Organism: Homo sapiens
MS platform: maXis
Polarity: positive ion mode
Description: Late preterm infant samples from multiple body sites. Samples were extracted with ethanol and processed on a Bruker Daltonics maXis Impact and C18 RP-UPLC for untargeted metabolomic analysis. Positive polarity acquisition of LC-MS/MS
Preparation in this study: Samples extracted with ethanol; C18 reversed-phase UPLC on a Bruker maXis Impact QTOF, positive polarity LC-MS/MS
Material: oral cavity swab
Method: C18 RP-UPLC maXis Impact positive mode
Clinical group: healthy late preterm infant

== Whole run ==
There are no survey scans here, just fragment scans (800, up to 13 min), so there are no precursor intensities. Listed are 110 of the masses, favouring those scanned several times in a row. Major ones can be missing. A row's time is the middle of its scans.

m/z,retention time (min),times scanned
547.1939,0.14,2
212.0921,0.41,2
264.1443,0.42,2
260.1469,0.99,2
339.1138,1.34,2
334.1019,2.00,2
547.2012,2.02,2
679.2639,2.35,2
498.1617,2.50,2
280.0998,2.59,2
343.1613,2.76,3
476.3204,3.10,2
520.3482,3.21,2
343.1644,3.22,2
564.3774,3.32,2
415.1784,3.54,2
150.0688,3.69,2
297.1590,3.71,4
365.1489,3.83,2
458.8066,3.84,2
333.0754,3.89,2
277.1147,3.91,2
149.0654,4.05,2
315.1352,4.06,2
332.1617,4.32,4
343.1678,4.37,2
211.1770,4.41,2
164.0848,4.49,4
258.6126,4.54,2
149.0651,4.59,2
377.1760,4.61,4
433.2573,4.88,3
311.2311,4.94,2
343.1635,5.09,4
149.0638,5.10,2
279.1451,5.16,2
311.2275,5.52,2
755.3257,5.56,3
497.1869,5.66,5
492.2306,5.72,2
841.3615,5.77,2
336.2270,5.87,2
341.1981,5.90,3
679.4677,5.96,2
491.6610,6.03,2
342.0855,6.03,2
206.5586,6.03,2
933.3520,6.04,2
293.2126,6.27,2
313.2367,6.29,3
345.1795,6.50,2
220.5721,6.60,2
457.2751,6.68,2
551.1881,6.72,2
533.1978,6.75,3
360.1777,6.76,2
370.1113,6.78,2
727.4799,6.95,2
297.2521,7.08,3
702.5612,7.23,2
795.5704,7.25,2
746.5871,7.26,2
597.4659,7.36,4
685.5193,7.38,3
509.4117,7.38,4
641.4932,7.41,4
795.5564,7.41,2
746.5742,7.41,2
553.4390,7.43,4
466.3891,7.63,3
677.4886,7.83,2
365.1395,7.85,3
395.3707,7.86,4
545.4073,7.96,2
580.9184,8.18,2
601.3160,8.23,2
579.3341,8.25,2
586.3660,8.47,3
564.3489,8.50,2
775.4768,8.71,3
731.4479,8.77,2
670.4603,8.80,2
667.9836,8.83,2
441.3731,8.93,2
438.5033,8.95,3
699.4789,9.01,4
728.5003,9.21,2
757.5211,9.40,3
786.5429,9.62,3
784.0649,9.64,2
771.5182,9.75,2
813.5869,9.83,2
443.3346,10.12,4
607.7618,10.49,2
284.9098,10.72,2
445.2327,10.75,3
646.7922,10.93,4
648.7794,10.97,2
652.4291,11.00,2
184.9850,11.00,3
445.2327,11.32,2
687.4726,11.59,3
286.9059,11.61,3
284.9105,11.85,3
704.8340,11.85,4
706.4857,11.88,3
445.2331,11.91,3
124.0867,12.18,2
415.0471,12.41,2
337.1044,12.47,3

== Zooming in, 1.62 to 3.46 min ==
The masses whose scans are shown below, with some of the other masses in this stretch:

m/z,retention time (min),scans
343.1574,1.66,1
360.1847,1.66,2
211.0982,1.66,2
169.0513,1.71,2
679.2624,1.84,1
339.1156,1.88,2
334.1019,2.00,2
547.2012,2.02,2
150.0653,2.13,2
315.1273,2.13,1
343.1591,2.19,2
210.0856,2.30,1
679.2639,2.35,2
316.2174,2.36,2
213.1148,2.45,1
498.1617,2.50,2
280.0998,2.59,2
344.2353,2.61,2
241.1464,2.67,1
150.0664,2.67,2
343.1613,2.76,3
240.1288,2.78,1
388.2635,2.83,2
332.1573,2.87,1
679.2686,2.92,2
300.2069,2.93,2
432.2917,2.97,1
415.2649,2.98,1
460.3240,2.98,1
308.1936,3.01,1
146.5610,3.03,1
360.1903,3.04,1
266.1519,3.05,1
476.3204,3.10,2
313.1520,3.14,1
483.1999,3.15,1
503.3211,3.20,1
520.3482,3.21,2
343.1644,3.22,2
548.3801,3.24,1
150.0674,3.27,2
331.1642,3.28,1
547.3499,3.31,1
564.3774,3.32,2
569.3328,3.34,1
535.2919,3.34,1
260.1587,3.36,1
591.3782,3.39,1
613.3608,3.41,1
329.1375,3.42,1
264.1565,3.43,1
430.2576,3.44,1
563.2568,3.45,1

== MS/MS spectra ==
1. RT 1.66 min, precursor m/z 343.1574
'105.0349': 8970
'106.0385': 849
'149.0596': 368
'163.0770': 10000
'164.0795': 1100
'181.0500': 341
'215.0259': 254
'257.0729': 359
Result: Tentatively Di(propylene glycol) dibenzoate, CC(COCC(C)OC(=O)c1ccccc1)OC(=O)c1ccccc1 (C20H22O5, [M+H]+). Confidence 0.61.
Ranked candidates for C20H22O5 [M+H]+: 0.61 Di(propylene glycol) dibenzoate, CC(COCC(C)OC(=O)c1ccccc1)OC(=O)c1ccccc1; 0.11 2-(2-benzoyloxypropoxy)propyl benzoate, CC(COC(=O)c1ccccc1)OCC(C)OC(=O)c1ccccc1; 0.10 3-(3-benzoyloxypropoxy)propyl benzoate, O=C(OCCCOCCCOC(=O)c1ccccc1)c1ccccc1; 0.09 2-(1-benzoyloxypropan-2-yloxy)propyl benzoate, CC(COC(=O)c1ccccc1)OC(C)COC(=O)c1ccccc1; 0.09 other
Fragment ions: 163.0770 = C10H11O2+; 105.0349 = C7H5O+

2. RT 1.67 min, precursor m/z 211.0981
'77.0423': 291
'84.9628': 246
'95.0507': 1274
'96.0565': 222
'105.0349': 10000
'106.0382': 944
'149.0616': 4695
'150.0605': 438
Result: Likely 2-(2-Hydroxyethoxy)ethyl benzoate, O=C(OCCOCCO)c1ccccc1 (C11H14O4, [M+H]+). Confidence 0.75.
Ranked candidates for C11H14O4 [M+H]+: 0.75 2-(2-Hydroxyethoxy)ethyl benzoate, O=C(OCCOCCO)c1ccccc1; 0.25 other
Fragment ions: 149.0616 = C9H9O2+ (piece *CCOC(=O)c1ccccc1); 105.0349 = C7H5O+ benzoyl; 95.0507 = C6H7O+

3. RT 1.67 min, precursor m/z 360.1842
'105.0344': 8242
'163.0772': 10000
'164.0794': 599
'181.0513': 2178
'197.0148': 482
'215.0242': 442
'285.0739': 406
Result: Tentatively Di(propylene glycol) dibenzoate, CC(COCC(C)OC(=O)c1ccccc1)OC(=O)c1ccccc1 (C20H22O5, [M+NH4]+). Confidence 0.62. Likely class: Benzene and substituted derivatives.
Ranked candidates for C20H22O5 [M+NH4]+: 0.62 Di(propylene glycol) dibenzoate, CC(COCC(C)OC(=O)c1ccccc1)OC(=O)c1ccccc1; 0.14 2-(2-benzoyloxypropoxy)propyl benzoate, CC(COC(=O)c1ccccc1)OCC(C)OC(=O)c1ccccc1; 0.06 2-(1-benzoyloxypropan-2-yloxy)propyl benzoate, CC(COC(=O)c1ccccc1)OC(C)COC(=O)c1ccccc1; 0.04 3-(3-benzoyloxypropoxy)propyl benzoate, O=C(OCCCOCCCOC(=O)c1ccccc1)c1ccccc1; 0.14 other
Fragment ions: 181.0513 = C9H9O4+; 163.0772 = C10H11O2+; 105.0344 = C7H5O+

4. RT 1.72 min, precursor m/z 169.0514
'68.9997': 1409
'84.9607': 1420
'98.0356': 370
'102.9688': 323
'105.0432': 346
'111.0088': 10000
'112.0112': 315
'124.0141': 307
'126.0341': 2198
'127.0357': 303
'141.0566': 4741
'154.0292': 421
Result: Likely 2,6-Dimethoxyquinone, COC1=CC(=O)C=C(OC)C1=O or a close isomer (C8H8O4, [M+H]+). A better scan would help confirm this. Confidence 0.77.
Ranked candidates for C8H8O4 [M+H]+: 0.43 2,6-Dimethoxyquinone, COC1=CC(=O)C=C(OC)C1=O; 0.05 5,6-dimethoxyfuro[3,2-b]furan, COc1oc2ccoc2c1OC; 0.04 1-(3-acetyl-1,4-dioxin-2-yl)ethanone, CC(=O)C1=C(C(C)=O)OC=CO1; 0.48 other
Fragment ions: 141.0566 = C7H9O3+; 111.0088 = C5H3O3+

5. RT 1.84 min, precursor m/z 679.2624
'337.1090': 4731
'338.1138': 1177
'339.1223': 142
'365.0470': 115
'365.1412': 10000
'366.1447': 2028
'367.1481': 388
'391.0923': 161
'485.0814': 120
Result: Tentative formulas, best first: C33H43O15+, score 0.43.

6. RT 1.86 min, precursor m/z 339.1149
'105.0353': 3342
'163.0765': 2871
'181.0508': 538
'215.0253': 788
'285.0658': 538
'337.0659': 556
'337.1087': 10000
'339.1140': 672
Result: Tentatively Diethylene glycol dibenzoate, O=C(OCCOCCOC(=O)c1ccccc1)c1ccccc1 (C18H18O5, [M+Na]+). What was isolated is the M+2 isotope of that ion. Confidence 0.63.

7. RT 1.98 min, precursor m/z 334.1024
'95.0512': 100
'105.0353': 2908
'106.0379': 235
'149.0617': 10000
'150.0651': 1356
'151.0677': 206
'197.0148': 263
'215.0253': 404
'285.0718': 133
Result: Tentative formulas, best first: C16H17FN3O2S+, score 0.19.

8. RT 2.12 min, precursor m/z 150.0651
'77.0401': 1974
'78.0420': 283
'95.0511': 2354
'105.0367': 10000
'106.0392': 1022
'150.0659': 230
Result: Best ion formula, uncertain: C7H8N3O+. A better scan would help confirm this. Some main peaks are unassigned, so the spectrum may be mixed.

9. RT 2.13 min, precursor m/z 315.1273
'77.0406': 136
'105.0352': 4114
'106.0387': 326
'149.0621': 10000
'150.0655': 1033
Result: Best ion formula, uncertain: C18H19O5+. Some main peaks are unassigned, so the spectrum may be mixed.

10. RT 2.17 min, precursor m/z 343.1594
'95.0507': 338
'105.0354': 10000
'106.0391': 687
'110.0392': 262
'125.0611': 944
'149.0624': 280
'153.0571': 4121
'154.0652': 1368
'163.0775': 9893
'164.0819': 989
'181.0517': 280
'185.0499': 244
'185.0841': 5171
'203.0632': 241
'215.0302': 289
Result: Likely Di(propylene glycol) dibenzoate, CC(COCC(C)OC(=O)c1ccccc1)OC(=O)c1ccccc1 or a close isomer (C20H22O5, [M+H]+). Confidence 0.74.
Ranked candidates for C20H22O5 [M+H]+: 0.41 Di(propylene glycol) dibenzoate, CC(COCC(C)OC(=O)c1ccccc1)OC(=O)c1ccccc1; 0.19 2-(2-benzoyloxypropoxy)propyl benzoate, CC(COC(=O)c1ccccc1)OCC(C)OC(=O)c1ccccc1; 0.09 3-(3-benzoyloxypropoxy)propyl benzoate, O=C(OCCCOCCCOC(=O)c1ccccc1)c1ccccc1; 0.07 2-(1-benzoyloxypropan-2-yloxy)propyl benzoate, CC(COC(=O)c1ccccc1)OC(C)COC(=O)c1ccccc1; 0.24 other
Fragment ions: 163.0775 = C10H11O2+; 125.0611 = C7H9O2+; 105.0354 = C7H5O+

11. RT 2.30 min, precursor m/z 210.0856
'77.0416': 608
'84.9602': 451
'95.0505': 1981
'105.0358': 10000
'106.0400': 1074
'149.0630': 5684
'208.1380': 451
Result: Best ion formula, uncertain: C11H13O4+. What was isolated is the M+1 isotope of that ion.

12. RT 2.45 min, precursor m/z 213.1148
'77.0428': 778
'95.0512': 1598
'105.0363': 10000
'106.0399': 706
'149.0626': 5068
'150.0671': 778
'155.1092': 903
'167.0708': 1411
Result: The ion is C11H17O4+. A better scan would help confirm this. Some main peaks are unassigned, so the spectrum may be mixed.

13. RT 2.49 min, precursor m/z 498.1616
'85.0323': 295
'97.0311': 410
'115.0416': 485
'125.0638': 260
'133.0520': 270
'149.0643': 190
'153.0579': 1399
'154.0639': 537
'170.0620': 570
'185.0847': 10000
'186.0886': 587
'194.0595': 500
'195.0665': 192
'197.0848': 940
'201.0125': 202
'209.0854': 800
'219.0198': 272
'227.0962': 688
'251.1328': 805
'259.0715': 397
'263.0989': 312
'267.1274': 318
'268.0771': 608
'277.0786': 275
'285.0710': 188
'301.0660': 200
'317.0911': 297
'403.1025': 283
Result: Tentative formulas, best first: C22H28NO12+, score 0.48.

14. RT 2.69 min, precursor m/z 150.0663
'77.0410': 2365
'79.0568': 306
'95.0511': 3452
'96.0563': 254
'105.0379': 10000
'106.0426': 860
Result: Likely formula C7H7N3O ([M+H]+, ion C7H8N3O+). Some main peaks are unassigned, so the spectrum may be mixed.

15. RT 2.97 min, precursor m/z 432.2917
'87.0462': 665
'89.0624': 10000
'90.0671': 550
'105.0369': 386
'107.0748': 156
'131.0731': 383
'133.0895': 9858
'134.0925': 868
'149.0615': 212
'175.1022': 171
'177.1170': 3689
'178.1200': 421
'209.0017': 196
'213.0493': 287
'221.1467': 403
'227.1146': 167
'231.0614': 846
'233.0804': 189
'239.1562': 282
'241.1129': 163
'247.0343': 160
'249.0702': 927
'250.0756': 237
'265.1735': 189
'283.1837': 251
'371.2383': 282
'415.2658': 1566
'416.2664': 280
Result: Best ion formula, uncertain: C24H38N3O4+. A better scan would help confirm this. Confidence 0.67.

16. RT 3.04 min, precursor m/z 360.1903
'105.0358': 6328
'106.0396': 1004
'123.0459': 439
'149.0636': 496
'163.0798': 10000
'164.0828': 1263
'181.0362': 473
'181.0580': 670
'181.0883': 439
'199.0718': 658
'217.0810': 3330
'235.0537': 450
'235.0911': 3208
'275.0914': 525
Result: Best ion formula, uncertain: C19H26N3O4+. Another ion of the same compound would help confirm this. Some main peaks are unassigned, so the spectrum may be mixed.

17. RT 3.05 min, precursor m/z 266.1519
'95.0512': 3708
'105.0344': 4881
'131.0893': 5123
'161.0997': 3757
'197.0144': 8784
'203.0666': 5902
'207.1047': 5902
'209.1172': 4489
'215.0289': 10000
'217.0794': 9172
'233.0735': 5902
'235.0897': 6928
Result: The ion is C16H21NNaO+. Another ion of the same compound would help confirm this. Some main peaks are unassigned, so the spectrum may be mixed.

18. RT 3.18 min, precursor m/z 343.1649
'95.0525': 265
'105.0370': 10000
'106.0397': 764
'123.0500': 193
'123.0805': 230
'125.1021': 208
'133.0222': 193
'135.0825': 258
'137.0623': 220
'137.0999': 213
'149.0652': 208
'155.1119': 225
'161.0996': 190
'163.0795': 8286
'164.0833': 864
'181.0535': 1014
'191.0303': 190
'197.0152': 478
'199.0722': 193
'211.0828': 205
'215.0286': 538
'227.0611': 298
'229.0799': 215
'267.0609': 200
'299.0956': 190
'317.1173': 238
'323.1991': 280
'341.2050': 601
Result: Best ion formula, uncertain: C19H23N2O4+. A better scan would help confirm this. Some main peaks are unassigned, so the spectrum may be mixed.

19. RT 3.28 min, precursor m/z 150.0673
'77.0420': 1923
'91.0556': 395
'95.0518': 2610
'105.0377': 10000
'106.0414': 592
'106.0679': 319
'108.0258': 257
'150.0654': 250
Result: Likely formula C7H7N3O ([M+H]+, ion C7H8N3O+). Some main peaks are unassigned, so the spectrum may be mixed.

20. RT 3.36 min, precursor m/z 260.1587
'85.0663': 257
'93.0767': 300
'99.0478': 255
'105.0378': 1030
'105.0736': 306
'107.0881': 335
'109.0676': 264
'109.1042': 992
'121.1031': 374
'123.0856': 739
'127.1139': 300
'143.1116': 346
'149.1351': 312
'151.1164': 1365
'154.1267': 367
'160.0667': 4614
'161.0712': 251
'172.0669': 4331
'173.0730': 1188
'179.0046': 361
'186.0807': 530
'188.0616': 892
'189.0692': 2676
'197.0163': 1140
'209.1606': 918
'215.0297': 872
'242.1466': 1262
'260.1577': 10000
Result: Precursor loses H2O to 242.1466.

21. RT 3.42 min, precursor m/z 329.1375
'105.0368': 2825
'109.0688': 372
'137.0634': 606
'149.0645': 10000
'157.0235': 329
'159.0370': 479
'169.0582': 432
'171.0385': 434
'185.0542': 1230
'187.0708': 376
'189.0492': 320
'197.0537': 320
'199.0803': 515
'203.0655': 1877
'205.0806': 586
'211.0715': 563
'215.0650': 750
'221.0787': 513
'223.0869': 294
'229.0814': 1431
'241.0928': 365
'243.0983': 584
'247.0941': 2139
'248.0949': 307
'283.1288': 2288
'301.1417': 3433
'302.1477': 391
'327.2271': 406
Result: Best ion formula, uncertain: C19H21O5+. A better scan would help confirm this. Some main peaks are unassigned, so the spectrum may be mixed.

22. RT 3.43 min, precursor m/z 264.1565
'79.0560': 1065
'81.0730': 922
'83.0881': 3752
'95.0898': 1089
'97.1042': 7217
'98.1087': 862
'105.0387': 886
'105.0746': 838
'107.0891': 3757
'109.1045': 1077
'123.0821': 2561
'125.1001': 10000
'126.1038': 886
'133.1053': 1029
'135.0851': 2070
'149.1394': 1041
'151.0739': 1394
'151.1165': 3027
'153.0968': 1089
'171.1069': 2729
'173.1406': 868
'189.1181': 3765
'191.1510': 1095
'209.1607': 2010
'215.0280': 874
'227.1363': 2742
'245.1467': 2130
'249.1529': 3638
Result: Fragments with one fitting formula: 149.1394 C5H17N4O+, 79.0560 C6H7+.

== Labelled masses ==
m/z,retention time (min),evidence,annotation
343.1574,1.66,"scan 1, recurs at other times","tentatively Di(propylene glycol) dibenzoate, C20H22O5 [M+H]+, usually a lab contaminant (perhaps background, or a peak's tail)"
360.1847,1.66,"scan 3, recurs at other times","tentatively Di(propylene glycol) dibenzoate, C20H22O5 [M+NH4]+, usually a lab contaminant (perhaps background, or a peak's tail)"
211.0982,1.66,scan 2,"likely 2-(2-Hydroxyethoxy)ethyl benzoate, C11H14O4 [M+H]+, usually a lab contaminant"
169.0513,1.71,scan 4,"likely 2,6-Dimethoxyquinone or an isomer, C8H8O4 [M+H]+"
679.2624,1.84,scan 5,unknown
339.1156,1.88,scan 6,perhaps an isotope peak of C18H18NaO5+
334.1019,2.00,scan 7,unknown
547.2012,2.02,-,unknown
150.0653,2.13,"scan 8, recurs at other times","tentatively C7H8N3O+ (the spectrum may be mixed) (perhaps background, or a peak's tail)"
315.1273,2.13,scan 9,tentatively C18H19O5+ (the spectrum may be mixed)
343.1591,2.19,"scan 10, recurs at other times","likely Di(propylene glycol) dibenzoate or an isomer, C20H22O5 [M+H]+, usually a lab contaminant (perhaps background, or a peak's tail)"
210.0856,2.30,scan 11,perhaps an isotope peak of C11H13O4+
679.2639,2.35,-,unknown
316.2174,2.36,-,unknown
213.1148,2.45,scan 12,probably C11H17O4+ (the spectrum may be mixed)
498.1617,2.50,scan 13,unknown
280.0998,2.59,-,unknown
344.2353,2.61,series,"probably an ethoxylated polymer, in a series with steps of C2H4O"
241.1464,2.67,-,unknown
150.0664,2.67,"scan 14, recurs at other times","probably C7H7N3O [M+H]+ (the spectrum may be mixed) (perhaps background, or a peak's tail)"
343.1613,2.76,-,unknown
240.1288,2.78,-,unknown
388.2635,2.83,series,"probably an ethoxylated polymer, in a series with steps of C2H4O"
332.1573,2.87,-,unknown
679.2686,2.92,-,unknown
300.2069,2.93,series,"probably an ethoxylated polymer, in a series with steps of C2H4O"
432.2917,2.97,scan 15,tentatively C24H38N3O4+
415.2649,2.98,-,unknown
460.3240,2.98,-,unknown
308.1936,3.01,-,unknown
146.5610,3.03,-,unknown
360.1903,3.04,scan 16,tentatively C19H26N3O4+ (the spectrum may be mixed)
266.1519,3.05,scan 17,probably C16H21NNaO+ (the spectrum may be mixed)
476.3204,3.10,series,"probably an ethoxylated polymer, in a series with steps of C2H4O"
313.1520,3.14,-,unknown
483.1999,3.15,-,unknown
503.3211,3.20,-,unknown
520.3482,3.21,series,"probably an ethoxylated polymer, in a series with steps of C2H4O"
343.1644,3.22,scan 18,tentatively C19H23N2O4+ (the spectrum may be mixed)
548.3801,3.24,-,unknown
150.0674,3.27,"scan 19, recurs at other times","probably C7H7N3O [M+H]+ (the spectrum may be mixed) (perhaps background, or a peak's tail)"
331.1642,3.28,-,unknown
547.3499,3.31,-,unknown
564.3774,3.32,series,"probably an ethoxylated polymer, in a series with steps of C2H4O"
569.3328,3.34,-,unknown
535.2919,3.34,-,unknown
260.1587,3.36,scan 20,unknown
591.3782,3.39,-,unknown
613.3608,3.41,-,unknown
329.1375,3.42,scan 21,tentatively C19H21O5+ (the spectrum may be mixed)
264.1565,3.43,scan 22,unknown
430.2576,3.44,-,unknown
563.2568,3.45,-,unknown